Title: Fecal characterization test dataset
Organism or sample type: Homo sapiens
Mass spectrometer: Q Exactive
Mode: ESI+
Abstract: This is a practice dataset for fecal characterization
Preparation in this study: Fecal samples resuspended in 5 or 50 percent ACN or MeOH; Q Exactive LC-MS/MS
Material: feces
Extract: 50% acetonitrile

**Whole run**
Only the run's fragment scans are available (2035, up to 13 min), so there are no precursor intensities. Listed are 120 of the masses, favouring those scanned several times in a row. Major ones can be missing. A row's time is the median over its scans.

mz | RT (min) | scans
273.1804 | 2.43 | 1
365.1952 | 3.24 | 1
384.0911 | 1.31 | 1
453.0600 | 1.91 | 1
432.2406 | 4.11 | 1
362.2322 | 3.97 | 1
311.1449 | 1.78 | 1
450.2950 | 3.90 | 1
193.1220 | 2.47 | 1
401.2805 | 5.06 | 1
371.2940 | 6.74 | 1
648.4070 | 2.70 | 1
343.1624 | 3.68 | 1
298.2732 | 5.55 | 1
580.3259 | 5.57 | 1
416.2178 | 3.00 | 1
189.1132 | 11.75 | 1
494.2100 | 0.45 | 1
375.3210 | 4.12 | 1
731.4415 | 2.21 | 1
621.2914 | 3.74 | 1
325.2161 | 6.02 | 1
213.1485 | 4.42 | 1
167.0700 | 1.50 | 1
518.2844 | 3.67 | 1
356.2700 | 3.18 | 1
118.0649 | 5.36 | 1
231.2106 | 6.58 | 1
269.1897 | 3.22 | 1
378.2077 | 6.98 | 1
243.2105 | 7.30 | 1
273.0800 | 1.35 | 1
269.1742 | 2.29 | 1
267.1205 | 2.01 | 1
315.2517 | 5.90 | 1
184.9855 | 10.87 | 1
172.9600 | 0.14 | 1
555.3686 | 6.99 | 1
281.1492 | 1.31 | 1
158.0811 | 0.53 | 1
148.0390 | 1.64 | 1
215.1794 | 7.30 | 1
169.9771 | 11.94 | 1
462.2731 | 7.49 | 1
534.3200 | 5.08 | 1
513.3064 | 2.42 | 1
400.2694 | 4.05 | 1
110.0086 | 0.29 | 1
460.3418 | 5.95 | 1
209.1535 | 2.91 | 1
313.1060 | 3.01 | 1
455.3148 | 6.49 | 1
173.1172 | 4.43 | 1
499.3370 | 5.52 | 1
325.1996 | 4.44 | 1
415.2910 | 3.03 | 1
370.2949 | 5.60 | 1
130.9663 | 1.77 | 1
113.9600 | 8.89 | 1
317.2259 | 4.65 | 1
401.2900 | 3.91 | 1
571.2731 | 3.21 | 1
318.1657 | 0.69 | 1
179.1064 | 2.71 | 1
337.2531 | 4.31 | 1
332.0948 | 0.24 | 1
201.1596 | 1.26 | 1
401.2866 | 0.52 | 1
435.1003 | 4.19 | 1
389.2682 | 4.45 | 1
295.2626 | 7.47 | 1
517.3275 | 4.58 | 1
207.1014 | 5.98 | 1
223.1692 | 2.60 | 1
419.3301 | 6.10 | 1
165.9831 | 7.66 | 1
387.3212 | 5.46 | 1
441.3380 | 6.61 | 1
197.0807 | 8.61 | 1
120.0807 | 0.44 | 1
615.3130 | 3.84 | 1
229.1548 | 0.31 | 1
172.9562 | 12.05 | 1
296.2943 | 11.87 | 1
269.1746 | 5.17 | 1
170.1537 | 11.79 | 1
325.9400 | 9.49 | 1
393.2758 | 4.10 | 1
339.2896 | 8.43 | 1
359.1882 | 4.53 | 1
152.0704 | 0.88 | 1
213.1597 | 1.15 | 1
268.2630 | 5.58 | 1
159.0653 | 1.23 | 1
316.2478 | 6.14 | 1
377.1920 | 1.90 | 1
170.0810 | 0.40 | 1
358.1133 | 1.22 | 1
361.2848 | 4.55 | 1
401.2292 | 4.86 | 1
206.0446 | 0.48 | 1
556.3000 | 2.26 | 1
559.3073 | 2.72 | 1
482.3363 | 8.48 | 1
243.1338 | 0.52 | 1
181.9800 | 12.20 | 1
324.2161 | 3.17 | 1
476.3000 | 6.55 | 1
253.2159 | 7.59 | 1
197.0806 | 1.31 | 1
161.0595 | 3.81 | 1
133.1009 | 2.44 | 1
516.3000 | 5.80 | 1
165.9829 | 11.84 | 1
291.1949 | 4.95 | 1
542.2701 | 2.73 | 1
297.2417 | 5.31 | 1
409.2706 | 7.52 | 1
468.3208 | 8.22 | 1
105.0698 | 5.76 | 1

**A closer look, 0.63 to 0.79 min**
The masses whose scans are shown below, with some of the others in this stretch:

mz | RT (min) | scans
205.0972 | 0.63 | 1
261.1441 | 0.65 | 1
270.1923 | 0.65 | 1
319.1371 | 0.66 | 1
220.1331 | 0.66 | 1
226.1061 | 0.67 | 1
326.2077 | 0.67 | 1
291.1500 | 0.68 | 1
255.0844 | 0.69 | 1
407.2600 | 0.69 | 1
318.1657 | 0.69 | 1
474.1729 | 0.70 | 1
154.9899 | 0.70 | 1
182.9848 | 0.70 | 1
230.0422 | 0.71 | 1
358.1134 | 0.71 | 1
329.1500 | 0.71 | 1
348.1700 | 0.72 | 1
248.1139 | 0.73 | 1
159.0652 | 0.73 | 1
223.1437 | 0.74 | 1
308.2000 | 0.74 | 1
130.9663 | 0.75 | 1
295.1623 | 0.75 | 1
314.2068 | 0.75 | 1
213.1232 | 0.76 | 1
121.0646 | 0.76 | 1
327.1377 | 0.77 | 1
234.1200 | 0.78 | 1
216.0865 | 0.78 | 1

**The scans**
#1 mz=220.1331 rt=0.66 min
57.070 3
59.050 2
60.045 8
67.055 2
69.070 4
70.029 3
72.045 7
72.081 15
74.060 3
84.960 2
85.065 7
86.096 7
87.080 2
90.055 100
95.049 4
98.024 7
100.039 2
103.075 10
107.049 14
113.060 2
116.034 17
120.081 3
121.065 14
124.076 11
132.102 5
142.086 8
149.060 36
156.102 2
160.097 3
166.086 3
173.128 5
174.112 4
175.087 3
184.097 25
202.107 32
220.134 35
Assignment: Ion formula probably C13H18NO2+. A better scan would help confirm this. Confidence 0.75.
Peak formulas, by exact mass:
- 220.134 precursor
- 149.060 C9H9O2+ (C4H9N lost)
- 142.086 C7H12NO2+ (C6H6 lost)
- 132.102 C6H14NO2+ (C7H4 lost)
- 124.076 C7H10NO+ (C6H8O lost)
- 121.065 C8H9O+ (C5H9NO lost)
- 107.049 C7H7O+ (C6H11NO lost)
- 103.075 C5H11O2+ (C8H7N lost)
- 98.024 C4H4NO2+ (C9H14 lost)
- 90.055 C3H8NO2+ (C10H10 lost)
- 86.096 C5H12N+ (C8H6O2 lost)
- 85.065 C5H9O+ (C8H9NO lost)
- 72.081 C4H10N+ (C9H8O2 lost)
- 72.045 C3H6NO+ (C10H12O lost)
- 69.070 C5H9+ (C8H9NO2 lost)
- 60.045 C2H6NO+ (C11H12O lost)

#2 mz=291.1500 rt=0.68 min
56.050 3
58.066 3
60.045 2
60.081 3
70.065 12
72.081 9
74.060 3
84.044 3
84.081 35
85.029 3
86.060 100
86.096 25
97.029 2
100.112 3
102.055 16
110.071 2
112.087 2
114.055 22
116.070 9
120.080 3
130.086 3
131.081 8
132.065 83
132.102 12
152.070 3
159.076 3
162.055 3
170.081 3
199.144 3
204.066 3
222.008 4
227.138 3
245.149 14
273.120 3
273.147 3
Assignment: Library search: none. No formula scored well. By mass alone: 132.102 C6H14NO2+, 132.065 C5H10NO3+, 131.081 C5H11N2O2+, 116.070 C5H10NO2+, 114.055 C5H8NO2+, 102.055 C4H8NO2+, 86.096 C5H12N+, 86.060 C4H8NO+, 84.081 C5H10N+, 72.081 C4H10N+, 70.065 C4H8N+. Possible markers: 86.096 (leucine or isoleucine immonium), 84.081 (lysine or pipecolate immonium).

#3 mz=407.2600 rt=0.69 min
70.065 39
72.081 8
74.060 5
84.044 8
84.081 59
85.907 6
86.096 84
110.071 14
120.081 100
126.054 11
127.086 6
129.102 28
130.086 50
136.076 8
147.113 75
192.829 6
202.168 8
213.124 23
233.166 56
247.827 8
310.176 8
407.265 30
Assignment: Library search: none. No formula scored well. By mass alone: 147.113 C6H15N2O2+, 136.076 C8H10NO+, 129.102 C6H13N2O+, 120.081 C8H10N+, 110.071 C5H8N3+, 86.096 C5H12N+, 84.081 C5H10N+, 84.044 C4H6NO+, 74.060 C3H8NO+, 72.081 C4H10N+, 70.065 C4H8N+. Possible markers: 120.081 (phenylalanine immonium), 86.096 (leucine or isoleucine immonium), 84.081 (lysine or pipecolate immonium).

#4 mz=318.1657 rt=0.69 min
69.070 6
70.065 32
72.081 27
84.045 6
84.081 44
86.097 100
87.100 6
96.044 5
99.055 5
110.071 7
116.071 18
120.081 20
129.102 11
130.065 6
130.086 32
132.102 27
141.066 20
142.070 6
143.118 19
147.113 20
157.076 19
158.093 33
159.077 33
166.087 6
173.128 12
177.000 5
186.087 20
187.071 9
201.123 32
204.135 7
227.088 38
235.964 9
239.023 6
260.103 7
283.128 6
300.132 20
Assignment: C13H24N3O6+; most likely C13H23N3O6 as [M+H]+. No structure assigned. Confidence 0.75.
Peak formulas, by exact mass:
- 300.132 C13H20N2O6+•
- 204.135 C8H18N3O3+ (C5H6O3 lost)
- 201.123 C9H17N2O3+ (C4H7NO3 lost)
- 187.071 C7H11N2O4+ (C6H13NO2 lost)
- 186.087 C7H12N3O3+ (C6H12O3 lost)
- 173.128 C8H17N2O2+ (C5H7NO4 lost)
- 159.077 C6H11N2O3+ (C7H13NO3 lost)
- 158.093 C6H12N3O2+ (C7H12O4 lost)
- 157.076 C10H9N2+
- 147.113 C6H15N2O2+ (C7H9NO4 lost)
- 143.118 C7H15N2O+ (C6H9NO5 lost)
- 141.066 C6H9N2O2+ (C7H15NO4 lost)
- 132.102 C6H14NO2+ (C7H10N2O4 lost)
- 130.086 C6H12NO2+ (C7H12N2O4 lost)
- 130.065 C9H8N+
- 129.102 C6H13N2O+ (C7H11NO5 lost)
- 120.081 C8H10N+ (C5H14N2O6 lost)
- 116.071 C5H10NO2+
- 110.071 C5H8N3+
- 99.055 C4H7N2O+
- 96.044 C5H6NO+
- 86.097 C5H12N+
- 84.081 C5H10N+
- 84.045 C4H6NO+
- 72.081 C4H10N+
- 70.065 C4H8N+
- 69.070 C5H9+
Ranked candidates for C13H23N3O6 [M+H]+:
- Asp-Ala-Ile, CCC(C)C(NC(=O)C(C)NC(=O)C(N)CC(=O)O)C(=O)O (15%)
- Ala-Asp-Leu, CC(C)CC(NC(=O)C(CC(=O)O)NC(=O)C(C)N)C(=O)O (9%)
- Gly-Glu-Leu, CC(C)CC(NC(=O)C(CCC(=O)O)NC(=O)CN)C(=O)O (9%)
- Asp-Ala-Leu, CC(C)CC(NC(=O)C(C)NC(=O)C(N)CC(=O)O)C(=O)O (9%)
- Ala-Asp-Ile, CCC(C)C(NC(=O)C(CC(=O)O)NC(=O)C(C)N)C(=O)O (8%)
- not listed (50%)

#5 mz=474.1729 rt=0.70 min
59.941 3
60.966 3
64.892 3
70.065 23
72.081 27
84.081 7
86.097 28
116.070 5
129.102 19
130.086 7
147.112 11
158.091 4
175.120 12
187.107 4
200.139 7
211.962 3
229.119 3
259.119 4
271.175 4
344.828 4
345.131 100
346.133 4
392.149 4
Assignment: [M+H]+ of C20H23N7O7; a weak lead is Folinic acid, Nc1nc(=O)c2c([nH]1)NCC(CNc1ccc(C(=O)NC(CCC(=O)O)C(=O)O)cc1)N2C=O or something close to it. Confidence 0.61.
Peak formulas, by exact mass:
- 345.131 C15H17N6O4+ (C5H7NO3 lost)
- 200.139 C9H18N3O2+
- 175.120 C6H15N4O2+
- 147.112 C6H15N2O2+
- 130.086 C6H12NO2+
- 129.102 C6H13N2O+
- 116.070 C5H10NO2+
- 86.097 C5H12N+
- 84.081 C5H10N+
- 72.081 C4H10N+
- 70.065 C4H8N+
Ranked candidates for C20H23N7O7 [M+H]+:
- Folinic acid, Nc1nc(=O)c2c([nH]1)NCC(CNc1ccc(C(=O)NC(CCC(=O)O)C(=O)O)cc1)N2C=O (33%)
- 10-Formyltetrahydrofolate, Nc1nc2c(c(=O)[nH]1)NC(CN(C=O)c1ccc(C(=O)NC(CCC(=O)O)C(=O)O)cc1)CN2 (12%)
- Nc1nc(O)c2c(n1)NC(CNc1ccc(C(=O)NC(CCC(=O)O)C(=O)O)cc1)CN2C=O (7%)
- CN1C(=O)c2nc(N)nc(=O)n2CC1CNc1ccc(C(=O)NC(CCC(=O)O)C(=O)O)cc1 (5%)
- Nc1nc2c(c(=O)[nH]1)NC(CNc1ccc(C(=O)NC(CCC(=O)O)C(=O)O)cc1)CN2C=O (5%)
- not listed (38%)

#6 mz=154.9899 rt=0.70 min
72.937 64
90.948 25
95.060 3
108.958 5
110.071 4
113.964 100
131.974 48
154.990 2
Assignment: Reads as inorganic or metal-containing ion. Confidence 0.80.

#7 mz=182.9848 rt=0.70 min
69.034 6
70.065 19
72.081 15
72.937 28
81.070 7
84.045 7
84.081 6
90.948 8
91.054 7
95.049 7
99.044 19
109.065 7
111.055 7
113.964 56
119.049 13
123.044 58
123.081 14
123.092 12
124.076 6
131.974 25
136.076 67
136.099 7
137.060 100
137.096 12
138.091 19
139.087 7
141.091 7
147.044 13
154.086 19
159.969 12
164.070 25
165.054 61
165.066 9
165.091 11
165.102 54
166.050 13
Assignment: Reads as inorganic or metal-containing ion. A better scan would help confirm this. Confidence 0.78.

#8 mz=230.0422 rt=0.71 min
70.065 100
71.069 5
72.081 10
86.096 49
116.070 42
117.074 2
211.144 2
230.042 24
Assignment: Ion formula C10H9NNaO4+; adduct and structure open. This ion alone may not settle the call.

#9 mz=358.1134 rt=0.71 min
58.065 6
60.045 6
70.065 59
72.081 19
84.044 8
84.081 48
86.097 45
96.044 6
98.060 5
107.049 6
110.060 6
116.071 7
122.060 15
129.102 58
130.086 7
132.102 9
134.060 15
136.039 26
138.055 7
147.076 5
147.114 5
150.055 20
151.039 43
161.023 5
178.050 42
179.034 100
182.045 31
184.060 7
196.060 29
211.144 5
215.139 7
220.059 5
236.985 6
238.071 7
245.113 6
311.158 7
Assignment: Ion formula C15H20NO9+; adduct and structure open. Confidence 0.98.
Peak formulas, by exact mass:
- 238.071 C11H12NO5+ (C4H8O4 lost)
- 196.060 C9H10NO4+ (C6H10O5 lost)
- 184.060 C8H10NO4+ (C7H10O5 lost)
- 182.045 C8H8NO4+ (C7H12O5 lost)
- 179.034 C9H7O4+ (C6H13NO5 lost)
- 178.050 C9H8NO3+ (C6H12O6 lost)
- 161.023 C9H5O3+ (C6H15NO6 lost)
- 151.039 C8H7O3+
- 150.055 C8H8NO2+
- 138.055 C7H8NO2+
- 136.039 C7H6NO2+
- 134.060 C8H8NO+
- 132.102 C6H14NO2+
- 130.086 C6H12NO2+
- 122.060 C7H8NO+
- 116.071 C5H10NO2+
- 110.060 C6H8NO+
- 107.049 C7H7O+
- 98.060 C5H8NO+
- 96.044 C5H6NO+
- 86.097 C5H12N+
- 84.081 C5H10N+
- 84.044 C4H6NO+
- 72.081 C4H10N+
- 70.065 C4H8N+
- 60.045 C2H6NO+
- 58.065 C3H8N+

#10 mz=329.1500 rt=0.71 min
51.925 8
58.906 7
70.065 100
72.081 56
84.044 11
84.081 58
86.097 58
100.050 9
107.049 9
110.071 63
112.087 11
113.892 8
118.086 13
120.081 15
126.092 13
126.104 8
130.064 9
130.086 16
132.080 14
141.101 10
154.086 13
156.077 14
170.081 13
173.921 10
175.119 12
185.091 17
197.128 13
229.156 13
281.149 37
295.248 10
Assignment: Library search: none. No formula scored well. By mass alone: 170.081 C8H12NO3+, 154.086 C8H12NO2+, 132.080 C9H10N+, 130.086 C6H12NO2+, 126.092 C7H12NO+, 120.081 C8H10N+, 118.086 C5H12NO2+, 112.087 C5H10N3+, 110.071 C5H8N3+, 107.049 C7H7O+, 100.050 C3H6N3O+, 86.097 C5H12N+, 84.081 C5H10N+, 84.044 C4H6NO+, 72.081 C4H10N+, 70.065 C4H8N+. Possible markers: 110.071 (histidine immonium), 86.097 (leucine or isoleucine immonium), 84.081 (lysine or pipecolate immonium).

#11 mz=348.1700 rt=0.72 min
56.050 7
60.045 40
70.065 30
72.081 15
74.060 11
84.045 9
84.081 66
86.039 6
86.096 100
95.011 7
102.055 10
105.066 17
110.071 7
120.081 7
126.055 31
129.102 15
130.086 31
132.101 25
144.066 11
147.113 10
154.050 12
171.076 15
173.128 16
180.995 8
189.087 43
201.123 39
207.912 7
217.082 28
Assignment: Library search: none. No formula scored well. By mass alone: 171.076 C7H11N2O3+, 154.050 C7H8NO3+, 147.113 C6H15N2O2+, 144.066 C6H10NO3+, 129.102 C6H13N2O+, 126.055 C6H8NO2+, 120.081 C8H10N+, 110.071 C5H8N3+, 105.066 C3H9N2O2+, 102.055 C4H8NO2+, 86.096 C5H12N+, 84.081 C5H10N+, 84.045 C4H6NO+, 74.060 C3H8NO+, 72.081 C4H10N+, 70.065 C4H8N+, 60.045 C2H6NO+, 56.050 C3H6N+. Possible markers: 86.096 (leucine or isoleucine immonium), 84.081 (lysine or pipecolate immonium), 70.065 (proline immonium).

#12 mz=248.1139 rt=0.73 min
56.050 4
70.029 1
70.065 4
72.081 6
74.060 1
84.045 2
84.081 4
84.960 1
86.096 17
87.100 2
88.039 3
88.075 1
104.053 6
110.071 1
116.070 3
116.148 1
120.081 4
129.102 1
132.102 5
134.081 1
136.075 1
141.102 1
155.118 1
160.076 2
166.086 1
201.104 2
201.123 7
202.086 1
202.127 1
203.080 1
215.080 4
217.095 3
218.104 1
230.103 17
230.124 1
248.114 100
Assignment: Ion formula probably C10H19N2O3S+. The selected precursor is its M+1 isotope peak. Confidence 0.60.

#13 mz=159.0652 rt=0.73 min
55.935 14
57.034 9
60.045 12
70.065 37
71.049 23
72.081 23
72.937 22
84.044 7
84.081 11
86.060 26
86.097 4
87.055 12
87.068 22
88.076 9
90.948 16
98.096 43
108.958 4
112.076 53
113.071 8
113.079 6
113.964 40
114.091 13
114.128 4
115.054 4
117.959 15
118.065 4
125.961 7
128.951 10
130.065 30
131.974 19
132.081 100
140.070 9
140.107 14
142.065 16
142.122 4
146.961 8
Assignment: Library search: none. No formula scored well. By mass alone: 113.071 C5H9N2O+, 87.055 C3H7N2O+, 86.060 C4H8NO+, 84.044 C4H6NO+, 71.049 C4H7O+, 57.034 C3H5O+.

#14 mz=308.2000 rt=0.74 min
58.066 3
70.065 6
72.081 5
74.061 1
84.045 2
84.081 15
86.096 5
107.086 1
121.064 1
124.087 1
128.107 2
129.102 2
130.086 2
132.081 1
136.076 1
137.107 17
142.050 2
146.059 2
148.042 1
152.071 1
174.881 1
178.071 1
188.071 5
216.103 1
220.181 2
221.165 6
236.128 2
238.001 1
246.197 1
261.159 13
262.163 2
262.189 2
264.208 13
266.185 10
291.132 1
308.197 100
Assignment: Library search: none. No formula scored well. By mass alone: 136.076 C8H10NO+, 132.081 C9H10N+, 130.086 C6H12NO2+, 129.102 C6H13N2O+, 128.107 C7H14NO+, 107.086 C8H11+, 86.096 C5H12N+, 84.081 C5H10N+, 84.045 C4H6NO+, 74.061 C3H8NO+, 72.081 C4H10N+, 70.065 C4H8N+, 58.066 C3H8N+. Possible markers: 86.096 (leucine or isoleucine immonium), 84.081 (lysine or pipecolate immonium), 70.065 (proline immonium).

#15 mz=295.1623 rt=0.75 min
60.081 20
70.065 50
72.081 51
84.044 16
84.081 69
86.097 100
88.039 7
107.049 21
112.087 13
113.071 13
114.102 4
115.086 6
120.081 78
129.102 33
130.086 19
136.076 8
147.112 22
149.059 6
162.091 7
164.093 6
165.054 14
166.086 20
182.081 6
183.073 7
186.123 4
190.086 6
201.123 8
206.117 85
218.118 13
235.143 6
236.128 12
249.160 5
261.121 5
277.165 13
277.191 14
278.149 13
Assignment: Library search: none. No formula scored well. By mass alone: 164.093 C7H10N5+, 147.112 C6H15N2O2+, 130.086 C6H12NO2+, 129.102 C6H13N2O+, 115.086 C5H11N2O+, 113.071 C5H9N2O+, 112.087 C5H10N3+, 88.039 C3H6NO2+, 86.097 C5H12N+, 84.081 C5H10N+, 84.044 C4H6NO+, 72.081 C4H10N+, 70.065 C4H8N+, 60.081 C3H10N+. Possible markers: 86.097 (leucine or isoleucine immonium), 84.081 (lysine or pipecolate immonium), 84.044 (glutamate or glutamine fragment).

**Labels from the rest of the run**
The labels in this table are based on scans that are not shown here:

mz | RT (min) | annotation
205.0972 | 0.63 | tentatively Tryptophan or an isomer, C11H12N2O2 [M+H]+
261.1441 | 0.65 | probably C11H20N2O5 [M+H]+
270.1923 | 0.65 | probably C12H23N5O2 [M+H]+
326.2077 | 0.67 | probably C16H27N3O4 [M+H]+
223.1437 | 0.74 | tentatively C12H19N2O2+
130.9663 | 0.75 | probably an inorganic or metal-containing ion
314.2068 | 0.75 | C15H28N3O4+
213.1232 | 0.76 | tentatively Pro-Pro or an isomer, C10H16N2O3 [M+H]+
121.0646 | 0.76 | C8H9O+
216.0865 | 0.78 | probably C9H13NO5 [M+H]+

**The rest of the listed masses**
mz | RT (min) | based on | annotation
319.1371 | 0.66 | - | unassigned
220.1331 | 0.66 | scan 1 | tentatively C13H18NO2+
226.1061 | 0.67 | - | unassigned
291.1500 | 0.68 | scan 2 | unassigned
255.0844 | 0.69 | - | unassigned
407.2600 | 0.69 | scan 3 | unassigned
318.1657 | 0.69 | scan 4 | probably C13H23N3O6 [M+H]+
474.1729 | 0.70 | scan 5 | tentatively Folinic acid or an isomer, C20H23N7O7 [M+H]+
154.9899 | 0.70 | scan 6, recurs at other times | probably an inorganic or metal-containing ion (perhaps background, or a peak's tail)
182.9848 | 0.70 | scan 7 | probably an inorganic or metal-containing ion
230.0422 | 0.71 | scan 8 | probably C10H9NNaO4+
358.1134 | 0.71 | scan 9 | C15H20NO9+
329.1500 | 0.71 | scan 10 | unassigned
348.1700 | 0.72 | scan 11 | unassigned
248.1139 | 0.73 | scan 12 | perhaps an isotope peak of C10H19N2O3S+
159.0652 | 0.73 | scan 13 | unassigned
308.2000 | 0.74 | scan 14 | unassigned
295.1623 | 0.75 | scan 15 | unassigned
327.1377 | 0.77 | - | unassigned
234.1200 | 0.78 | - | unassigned